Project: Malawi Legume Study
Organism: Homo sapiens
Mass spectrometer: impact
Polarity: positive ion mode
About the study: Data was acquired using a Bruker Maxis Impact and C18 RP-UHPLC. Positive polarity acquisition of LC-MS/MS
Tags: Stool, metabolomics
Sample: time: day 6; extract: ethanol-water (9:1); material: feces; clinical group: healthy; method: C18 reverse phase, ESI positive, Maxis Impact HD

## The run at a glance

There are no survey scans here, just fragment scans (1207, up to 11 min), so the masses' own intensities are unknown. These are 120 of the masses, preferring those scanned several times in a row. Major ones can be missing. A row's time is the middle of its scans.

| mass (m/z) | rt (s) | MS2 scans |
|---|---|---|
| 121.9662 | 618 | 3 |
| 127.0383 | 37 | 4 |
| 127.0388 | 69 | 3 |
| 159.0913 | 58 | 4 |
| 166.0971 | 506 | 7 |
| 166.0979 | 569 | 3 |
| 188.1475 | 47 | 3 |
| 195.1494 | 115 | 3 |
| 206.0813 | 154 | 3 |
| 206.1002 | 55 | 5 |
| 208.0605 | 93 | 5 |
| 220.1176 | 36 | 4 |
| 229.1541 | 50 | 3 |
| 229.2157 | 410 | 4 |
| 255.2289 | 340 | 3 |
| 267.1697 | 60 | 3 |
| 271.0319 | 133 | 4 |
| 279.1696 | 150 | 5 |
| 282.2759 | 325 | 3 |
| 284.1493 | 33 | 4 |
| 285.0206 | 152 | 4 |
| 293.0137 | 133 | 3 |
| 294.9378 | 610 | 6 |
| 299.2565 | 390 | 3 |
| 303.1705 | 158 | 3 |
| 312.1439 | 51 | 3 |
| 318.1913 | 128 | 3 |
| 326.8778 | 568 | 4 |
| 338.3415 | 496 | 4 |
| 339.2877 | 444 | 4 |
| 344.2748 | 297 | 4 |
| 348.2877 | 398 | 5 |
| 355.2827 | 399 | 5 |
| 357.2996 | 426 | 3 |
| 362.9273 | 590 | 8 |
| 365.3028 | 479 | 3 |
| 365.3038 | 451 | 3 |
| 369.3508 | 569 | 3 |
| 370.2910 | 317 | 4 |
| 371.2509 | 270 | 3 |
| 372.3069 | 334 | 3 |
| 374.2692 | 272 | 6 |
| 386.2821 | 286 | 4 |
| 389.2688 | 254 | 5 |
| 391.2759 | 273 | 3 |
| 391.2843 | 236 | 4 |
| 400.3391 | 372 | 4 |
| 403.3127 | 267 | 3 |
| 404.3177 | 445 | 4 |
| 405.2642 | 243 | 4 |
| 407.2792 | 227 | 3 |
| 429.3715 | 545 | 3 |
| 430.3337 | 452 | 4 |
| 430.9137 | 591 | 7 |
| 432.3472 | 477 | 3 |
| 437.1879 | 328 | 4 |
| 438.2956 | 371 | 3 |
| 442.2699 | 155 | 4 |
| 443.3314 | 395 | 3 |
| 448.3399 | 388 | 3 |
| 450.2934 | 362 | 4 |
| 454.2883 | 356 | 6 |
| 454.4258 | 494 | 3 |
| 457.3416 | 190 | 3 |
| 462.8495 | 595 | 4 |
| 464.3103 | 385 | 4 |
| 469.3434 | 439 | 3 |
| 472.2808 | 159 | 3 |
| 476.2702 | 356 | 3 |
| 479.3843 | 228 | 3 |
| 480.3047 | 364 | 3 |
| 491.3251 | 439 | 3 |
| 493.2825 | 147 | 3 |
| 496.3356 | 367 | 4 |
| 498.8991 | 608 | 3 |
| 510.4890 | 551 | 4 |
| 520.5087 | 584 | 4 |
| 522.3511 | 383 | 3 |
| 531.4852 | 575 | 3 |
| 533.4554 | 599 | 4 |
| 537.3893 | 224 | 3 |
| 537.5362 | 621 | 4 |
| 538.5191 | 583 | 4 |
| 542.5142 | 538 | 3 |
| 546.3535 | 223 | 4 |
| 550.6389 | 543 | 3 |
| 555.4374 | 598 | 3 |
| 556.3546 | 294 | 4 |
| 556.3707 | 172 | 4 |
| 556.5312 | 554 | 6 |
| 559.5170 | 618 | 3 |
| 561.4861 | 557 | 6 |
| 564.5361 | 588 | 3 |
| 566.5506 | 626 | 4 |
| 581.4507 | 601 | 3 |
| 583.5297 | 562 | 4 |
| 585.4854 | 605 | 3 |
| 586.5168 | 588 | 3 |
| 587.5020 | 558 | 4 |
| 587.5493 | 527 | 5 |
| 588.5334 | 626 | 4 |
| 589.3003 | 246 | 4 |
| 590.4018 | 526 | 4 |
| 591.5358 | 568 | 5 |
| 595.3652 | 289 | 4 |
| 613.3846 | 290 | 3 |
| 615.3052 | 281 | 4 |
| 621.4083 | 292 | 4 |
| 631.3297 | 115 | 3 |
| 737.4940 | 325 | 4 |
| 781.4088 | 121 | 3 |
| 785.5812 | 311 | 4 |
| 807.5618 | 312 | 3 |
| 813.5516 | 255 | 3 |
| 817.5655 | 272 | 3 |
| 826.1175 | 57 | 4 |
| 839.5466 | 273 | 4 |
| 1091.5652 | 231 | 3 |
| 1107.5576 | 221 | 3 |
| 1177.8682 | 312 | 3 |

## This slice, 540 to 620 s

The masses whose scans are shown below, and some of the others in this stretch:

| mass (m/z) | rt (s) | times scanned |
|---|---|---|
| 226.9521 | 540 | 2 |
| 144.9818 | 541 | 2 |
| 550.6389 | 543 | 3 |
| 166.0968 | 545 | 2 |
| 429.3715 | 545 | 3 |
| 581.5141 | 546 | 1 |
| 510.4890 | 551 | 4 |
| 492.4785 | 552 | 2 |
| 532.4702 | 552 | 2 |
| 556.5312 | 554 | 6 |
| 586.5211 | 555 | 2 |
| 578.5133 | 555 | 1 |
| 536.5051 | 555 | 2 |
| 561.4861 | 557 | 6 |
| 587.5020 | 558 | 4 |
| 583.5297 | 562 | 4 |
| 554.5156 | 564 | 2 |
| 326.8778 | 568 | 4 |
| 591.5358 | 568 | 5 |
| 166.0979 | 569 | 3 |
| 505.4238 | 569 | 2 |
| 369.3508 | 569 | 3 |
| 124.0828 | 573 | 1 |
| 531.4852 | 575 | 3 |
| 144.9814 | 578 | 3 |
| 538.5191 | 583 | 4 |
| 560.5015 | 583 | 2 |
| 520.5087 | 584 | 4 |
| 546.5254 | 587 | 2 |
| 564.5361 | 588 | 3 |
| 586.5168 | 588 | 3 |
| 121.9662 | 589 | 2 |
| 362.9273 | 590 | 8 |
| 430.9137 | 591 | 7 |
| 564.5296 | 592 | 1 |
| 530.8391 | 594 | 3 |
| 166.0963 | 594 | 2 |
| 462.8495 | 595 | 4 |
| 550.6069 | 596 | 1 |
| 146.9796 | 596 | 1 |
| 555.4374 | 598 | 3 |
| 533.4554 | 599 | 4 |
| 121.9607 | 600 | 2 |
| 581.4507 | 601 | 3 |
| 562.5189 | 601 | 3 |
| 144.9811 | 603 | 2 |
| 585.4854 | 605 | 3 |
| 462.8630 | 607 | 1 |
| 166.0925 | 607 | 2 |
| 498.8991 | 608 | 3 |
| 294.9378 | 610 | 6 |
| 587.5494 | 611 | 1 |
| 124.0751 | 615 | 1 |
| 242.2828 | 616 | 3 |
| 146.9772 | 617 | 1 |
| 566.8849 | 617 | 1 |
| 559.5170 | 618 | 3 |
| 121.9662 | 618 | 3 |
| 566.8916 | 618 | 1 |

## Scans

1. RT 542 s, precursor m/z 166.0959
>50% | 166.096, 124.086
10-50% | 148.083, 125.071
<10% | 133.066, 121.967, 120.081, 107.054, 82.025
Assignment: Mass differences fit C2H2O to 124.086. Small ions: 120.081 C8H10N+.

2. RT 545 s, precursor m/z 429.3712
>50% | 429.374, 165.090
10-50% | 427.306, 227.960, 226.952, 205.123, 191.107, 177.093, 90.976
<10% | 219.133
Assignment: Ion formula C29H49O2+; adduct and structure open. This scan alone may not settle the call.

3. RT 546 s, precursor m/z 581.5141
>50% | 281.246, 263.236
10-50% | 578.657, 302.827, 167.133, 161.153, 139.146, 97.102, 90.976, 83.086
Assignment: Tentative composition C36H69O5+. (p = 0.82).
Peak assignments: m/z 83.086 C6H11+ | m/z 97.102 C7H13+ | m/z 161.153 C9H21O2+ | m/z 263.236 C18H31O+ | m/z 281.246 C18H33O2+

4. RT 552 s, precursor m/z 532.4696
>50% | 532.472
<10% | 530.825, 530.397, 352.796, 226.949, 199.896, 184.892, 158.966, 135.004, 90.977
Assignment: Ion formula C32H63NNaO3+; adduct and structure open. Another ion of the same compound would help confirm this.

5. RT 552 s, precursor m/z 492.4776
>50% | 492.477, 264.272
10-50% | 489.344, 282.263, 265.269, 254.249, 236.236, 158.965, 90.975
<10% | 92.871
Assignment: Tentative composition C32H62NO2+. Some main peaks are unassigned, so the spectrum may be mixed.

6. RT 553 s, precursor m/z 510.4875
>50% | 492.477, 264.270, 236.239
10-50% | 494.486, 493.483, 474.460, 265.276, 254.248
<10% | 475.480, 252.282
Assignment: A weak lead: Cer 32:1;O2, C32H63NO3, [M+H]+. (p = 0.54).
Peak assignments: m/z 236.239 C16H30N+ | m/z 254.248 C16H32NO+ | m/z 264.270 C18H34N+ | m/z 492.477 C32H62NO2+

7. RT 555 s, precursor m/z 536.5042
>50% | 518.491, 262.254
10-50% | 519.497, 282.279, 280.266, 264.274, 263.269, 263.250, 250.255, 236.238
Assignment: Likely formula C34H65NO3 ([M+H]+, ion C34H66NO3+). (p = 0.94). Class: Sphingolipids.
Peak assignments: m/z 236.238 C16H30N+ | m/z 262.254 C18H32N+ | m/z 280.266 C18H34NO+ | m/z 282.279 C18H36NO+ | m/z 518.491 C34H64NO2+

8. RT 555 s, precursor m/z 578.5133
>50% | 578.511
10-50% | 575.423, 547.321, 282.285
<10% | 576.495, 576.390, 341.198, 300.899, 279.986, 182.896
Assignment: Ion formula C34H69NNaO4+; adduct and structure open. Another ion of the same compound would help confirm this.

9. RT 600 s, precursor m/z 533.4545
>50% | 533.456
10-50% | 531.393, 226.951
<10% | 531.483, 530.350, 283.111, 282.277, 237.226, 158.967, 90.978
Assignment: Ion formula C32H62NaO4+; adduct and structure open. Another ion of the same compound would help confirm this.

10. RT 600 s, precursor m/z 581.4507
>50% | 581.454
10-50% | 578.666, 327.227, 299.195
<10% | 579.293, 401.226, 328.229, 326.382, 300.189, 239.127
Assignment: Tentative composition C36H62NaO4+. This scan alone may not settle the call.

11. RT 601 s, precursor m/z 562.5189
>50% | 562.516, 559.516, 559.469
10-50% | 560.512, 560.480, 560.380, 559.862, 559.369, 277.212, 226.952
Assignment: Tentative composition C36H68NO3+. This scan alone may not settle the call. Some main peaks are unassigned, so the spectrum may be mixed.

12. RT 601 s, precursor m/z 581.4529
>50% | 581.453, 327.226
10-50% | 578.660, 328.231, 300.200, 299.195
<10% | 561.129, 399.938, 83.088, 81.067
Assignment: Tentative composition C33H61N2O6+. (p = 0.54).
Peak assignments: m/z 299.195 C15H27N2O4+ | m/z 327.226 C17H31N2O4+ | m/z 581.453 C33H61N2O6+ (precursor)
Chance of each structure for C33H57NO6 [M+NH4]+: 0.11 CCC(C)C(CC(O)CCC(Cc1ccc(OC)c(OCCCOC)c1)C(C)C)C(=O)NCC1(OC)CCCC1 | 0.89 other

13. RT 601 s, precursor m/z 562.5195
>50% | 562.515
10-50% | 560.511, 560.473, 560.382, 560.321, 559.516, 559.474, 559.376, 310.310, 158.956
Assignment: Tentative composition C36H68NO3+. This scan alone may not settle the call. Some main peaks are unassigned, so the spectrum may be mixed.

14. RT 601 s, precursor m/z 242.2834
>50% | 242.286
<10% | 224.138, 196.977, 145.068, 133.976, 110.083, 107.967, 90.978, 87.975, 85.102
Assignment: Tentative composition C16H36N+.

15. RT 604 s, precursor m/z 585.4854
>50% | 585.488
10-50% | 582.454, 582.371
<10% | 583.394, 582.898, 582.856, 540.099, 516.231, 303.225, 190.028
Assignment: Tentative composition C36H66NaO4+. This scan alone may not settle the call.

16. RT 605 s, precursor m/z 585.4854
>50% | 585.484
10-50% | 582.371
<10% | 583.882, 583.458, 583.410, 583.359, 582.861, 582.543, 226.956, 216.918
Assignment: Tentative composition C36H66NaO4+. This scan alone may not settle the call.

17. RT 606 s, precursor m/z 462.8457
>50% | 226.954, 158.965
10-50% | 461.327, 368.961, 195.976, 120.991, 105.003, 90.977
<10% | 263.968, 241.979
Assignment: Likely inorganic or metal-containing ion. This scan alone may not settle the call. (p = 0.74)

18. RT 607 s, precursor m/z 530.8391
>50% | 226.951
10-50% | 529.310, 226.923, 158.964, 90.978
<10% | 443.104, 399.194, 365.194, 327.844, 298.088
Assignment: Reads as salt cluster ion (C5H9O12Cl2Na7K+). This scan alone may not settle the call. (p = 0.84)

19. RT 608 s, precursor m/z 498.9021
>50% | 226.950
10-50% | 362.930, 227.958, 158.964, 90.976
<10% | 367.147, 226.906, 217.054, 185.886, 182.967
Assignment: Likely salt cluster ion. This scan alone may not settle the call. (p = 0.52)

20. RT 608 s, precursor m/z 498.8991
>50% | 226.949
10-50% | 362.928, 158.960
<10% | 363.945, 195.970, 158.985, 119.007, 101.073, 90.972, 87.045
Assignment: Likely salt cluster ion. This scan alone may not settle the call. (p = 0.64)

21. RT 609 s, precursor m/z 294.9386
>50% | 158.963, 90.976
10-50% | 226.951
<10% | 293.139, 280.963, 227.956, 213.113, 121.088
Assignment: Likely salt cluster ion. (p = 0.80)

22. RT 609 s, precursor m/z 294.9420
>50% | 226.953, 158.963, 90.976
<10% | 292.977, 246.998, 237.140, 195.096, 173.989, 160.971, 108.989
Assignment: Likely salt cluster ion. (p = 0.97)

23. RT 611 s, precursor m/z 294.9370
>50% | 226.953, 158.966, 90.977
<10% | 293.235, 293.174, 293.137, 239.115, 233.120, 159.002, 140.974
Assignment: Likely salt cluster ion. (p = 0.80)

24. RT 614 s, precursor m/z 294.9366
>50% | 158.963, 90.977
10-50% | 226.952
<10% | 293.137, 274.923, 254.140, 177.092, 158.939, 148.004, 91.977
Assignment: Likely salt cluster ion. (p = 0.80)

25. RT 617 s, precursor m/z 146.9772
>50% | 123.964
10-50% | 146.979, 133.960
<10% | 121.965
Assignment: Likely inorganic or metal-containing ion. (p = 0.80)

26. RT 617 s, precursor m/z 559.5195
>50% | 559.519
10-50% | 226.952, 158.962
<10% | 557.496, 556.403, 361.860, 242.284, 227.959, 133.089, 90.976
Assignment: Tentative composition C34H68N2NaO2+. Another ion of the same compound would help confirm this.

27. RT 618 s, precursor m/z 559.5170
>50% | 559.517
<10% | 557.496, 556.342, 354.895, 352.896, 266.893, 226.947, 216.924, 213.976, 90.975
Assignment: Tentative composition C34H68N2NaO2+. Another ion of the same compound would help confirm this.

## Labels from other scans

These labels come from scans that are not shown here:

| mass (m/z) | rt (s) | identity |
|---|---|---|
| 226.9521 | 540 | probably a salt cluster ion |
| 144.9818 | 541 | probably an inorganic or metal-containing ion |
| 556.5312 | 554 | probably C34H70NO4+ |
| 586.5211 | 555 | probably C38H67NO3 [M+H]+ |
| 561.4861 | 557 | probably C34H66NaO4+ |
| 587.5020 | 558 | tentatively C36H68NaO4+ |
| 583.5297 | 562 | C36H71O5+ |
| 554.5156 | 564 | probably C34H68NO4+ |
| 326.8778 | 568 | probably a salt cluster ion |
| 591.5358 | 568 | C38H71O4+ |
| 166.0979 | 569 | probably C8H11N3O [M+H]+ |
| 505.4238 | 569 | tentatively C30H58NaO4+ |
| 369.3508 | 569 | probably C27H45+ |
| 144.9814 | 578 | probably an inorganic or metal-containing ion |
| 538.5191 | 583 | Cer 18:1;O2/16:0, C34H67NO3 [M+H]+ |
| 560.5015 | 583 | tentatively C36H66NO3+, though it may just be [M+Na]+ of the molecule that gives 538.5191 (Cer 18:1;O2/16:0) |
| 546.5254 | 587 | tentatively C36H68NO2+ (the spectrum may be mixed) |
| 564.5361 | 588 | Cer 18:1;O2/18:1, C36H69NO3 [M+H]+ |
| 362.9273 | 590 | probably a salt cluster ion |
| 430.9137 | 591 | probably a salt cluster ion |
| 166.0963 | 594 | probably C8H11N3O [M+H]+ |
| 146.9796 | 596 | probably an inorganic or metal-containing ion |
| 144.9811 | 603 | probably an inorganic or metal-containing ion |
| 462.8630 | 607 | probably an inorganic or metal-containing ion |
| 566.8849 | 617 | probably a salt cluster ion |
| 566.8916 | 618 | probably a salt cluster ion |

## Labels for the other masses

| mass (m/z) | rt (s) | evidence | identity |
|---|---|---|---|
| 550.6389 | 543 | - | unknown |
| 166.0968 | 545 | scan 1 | unknown |
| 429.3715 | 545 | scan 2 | probably C29H49O2+ |
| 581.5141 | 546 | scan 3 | tentatively C36H69O5+ |
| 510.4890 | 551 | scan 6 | tentatively Cer 32:1;O2, C32H63NO3 [M+H]+ |
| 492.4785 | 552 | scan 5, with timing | probably [M+H-H2O]+ of the molecule that gives 510.4890 (tentatively Cer 32:1;O2) |
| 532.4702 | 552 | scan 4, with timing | probably [M+Na]+ of the molecule that gives 510.4890 (tentatively Cer 32:1;O2) |
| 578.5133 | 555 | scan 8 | probably C34H69NNaO4+ |
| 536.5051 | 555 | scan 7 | probably C34H65NO3 [M+H]+ |
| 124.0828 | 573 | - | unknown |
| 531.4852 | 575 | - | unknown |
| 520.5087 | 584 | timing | probably [M+H-H2O]+ of the molecule that gives 538.5191 (Cer 18:1;O2/16:0) |
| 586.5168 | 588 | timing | probably [M+Na]+ of the molecule that gives 564.5361 (Cer 18:1;O2/18:1) |
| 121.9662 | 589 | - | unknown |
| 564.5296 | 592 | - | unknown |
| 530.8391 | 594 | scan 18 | probably a salt cluster ion |
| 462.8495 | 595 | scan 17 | probably an inorganic or metal-containing ion |
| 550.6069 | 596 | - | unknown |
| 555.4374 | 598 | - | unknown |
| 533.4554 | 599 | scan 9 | probably C32H62NaO4+ |
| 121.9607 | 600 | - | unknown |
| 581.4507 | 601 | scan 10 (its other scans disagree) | tentatively C36H62NaO4+ |
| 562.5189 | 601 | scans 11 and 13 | tentatively C36H68NO3+ (the spectrum may be mixed) |
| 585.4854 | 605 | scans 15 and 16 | tentatively C36H66NaO4+ |
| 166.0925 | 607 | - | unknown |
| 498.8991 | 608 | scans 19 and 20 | probably a salt cluster ion |
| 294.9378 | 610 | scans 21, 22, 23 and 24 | probably a salt cluster ion |
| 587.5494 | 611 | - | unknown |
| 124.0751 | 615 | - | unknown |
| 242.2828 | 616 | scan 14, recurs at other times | tentatively C16H36N+ (perhaps background, or a peak's tail) |
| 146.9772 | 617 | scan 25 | probably an inorganic or metal-containing ion |
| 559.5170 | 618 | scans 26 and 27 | tentatively C34H68N2NaO2+ |
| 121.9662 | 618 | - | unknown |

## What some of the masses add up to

- At 551 s, 3 masses probably come from one molecule, tentatively Cer 32:1;O2 (C32H63NO3): 510.4890 [M+H]+, 532.4702 [M+Na]+ and 492.4785 [M+H-H2O]+.
- At 583 s, 2 masses probably come from one molecule, Cer 18:1;O2/16:0 (C34H67NO3): 538.5191 [M+H]+ and 520.5087 [M+H-H2O]+.
- At 588 s, 2 masses probably come from one molecule, Cer 18:1;O2/18:1 (C36H69NO3): 564.5361 [M+H]+ and 586.5168 [M+Na]+.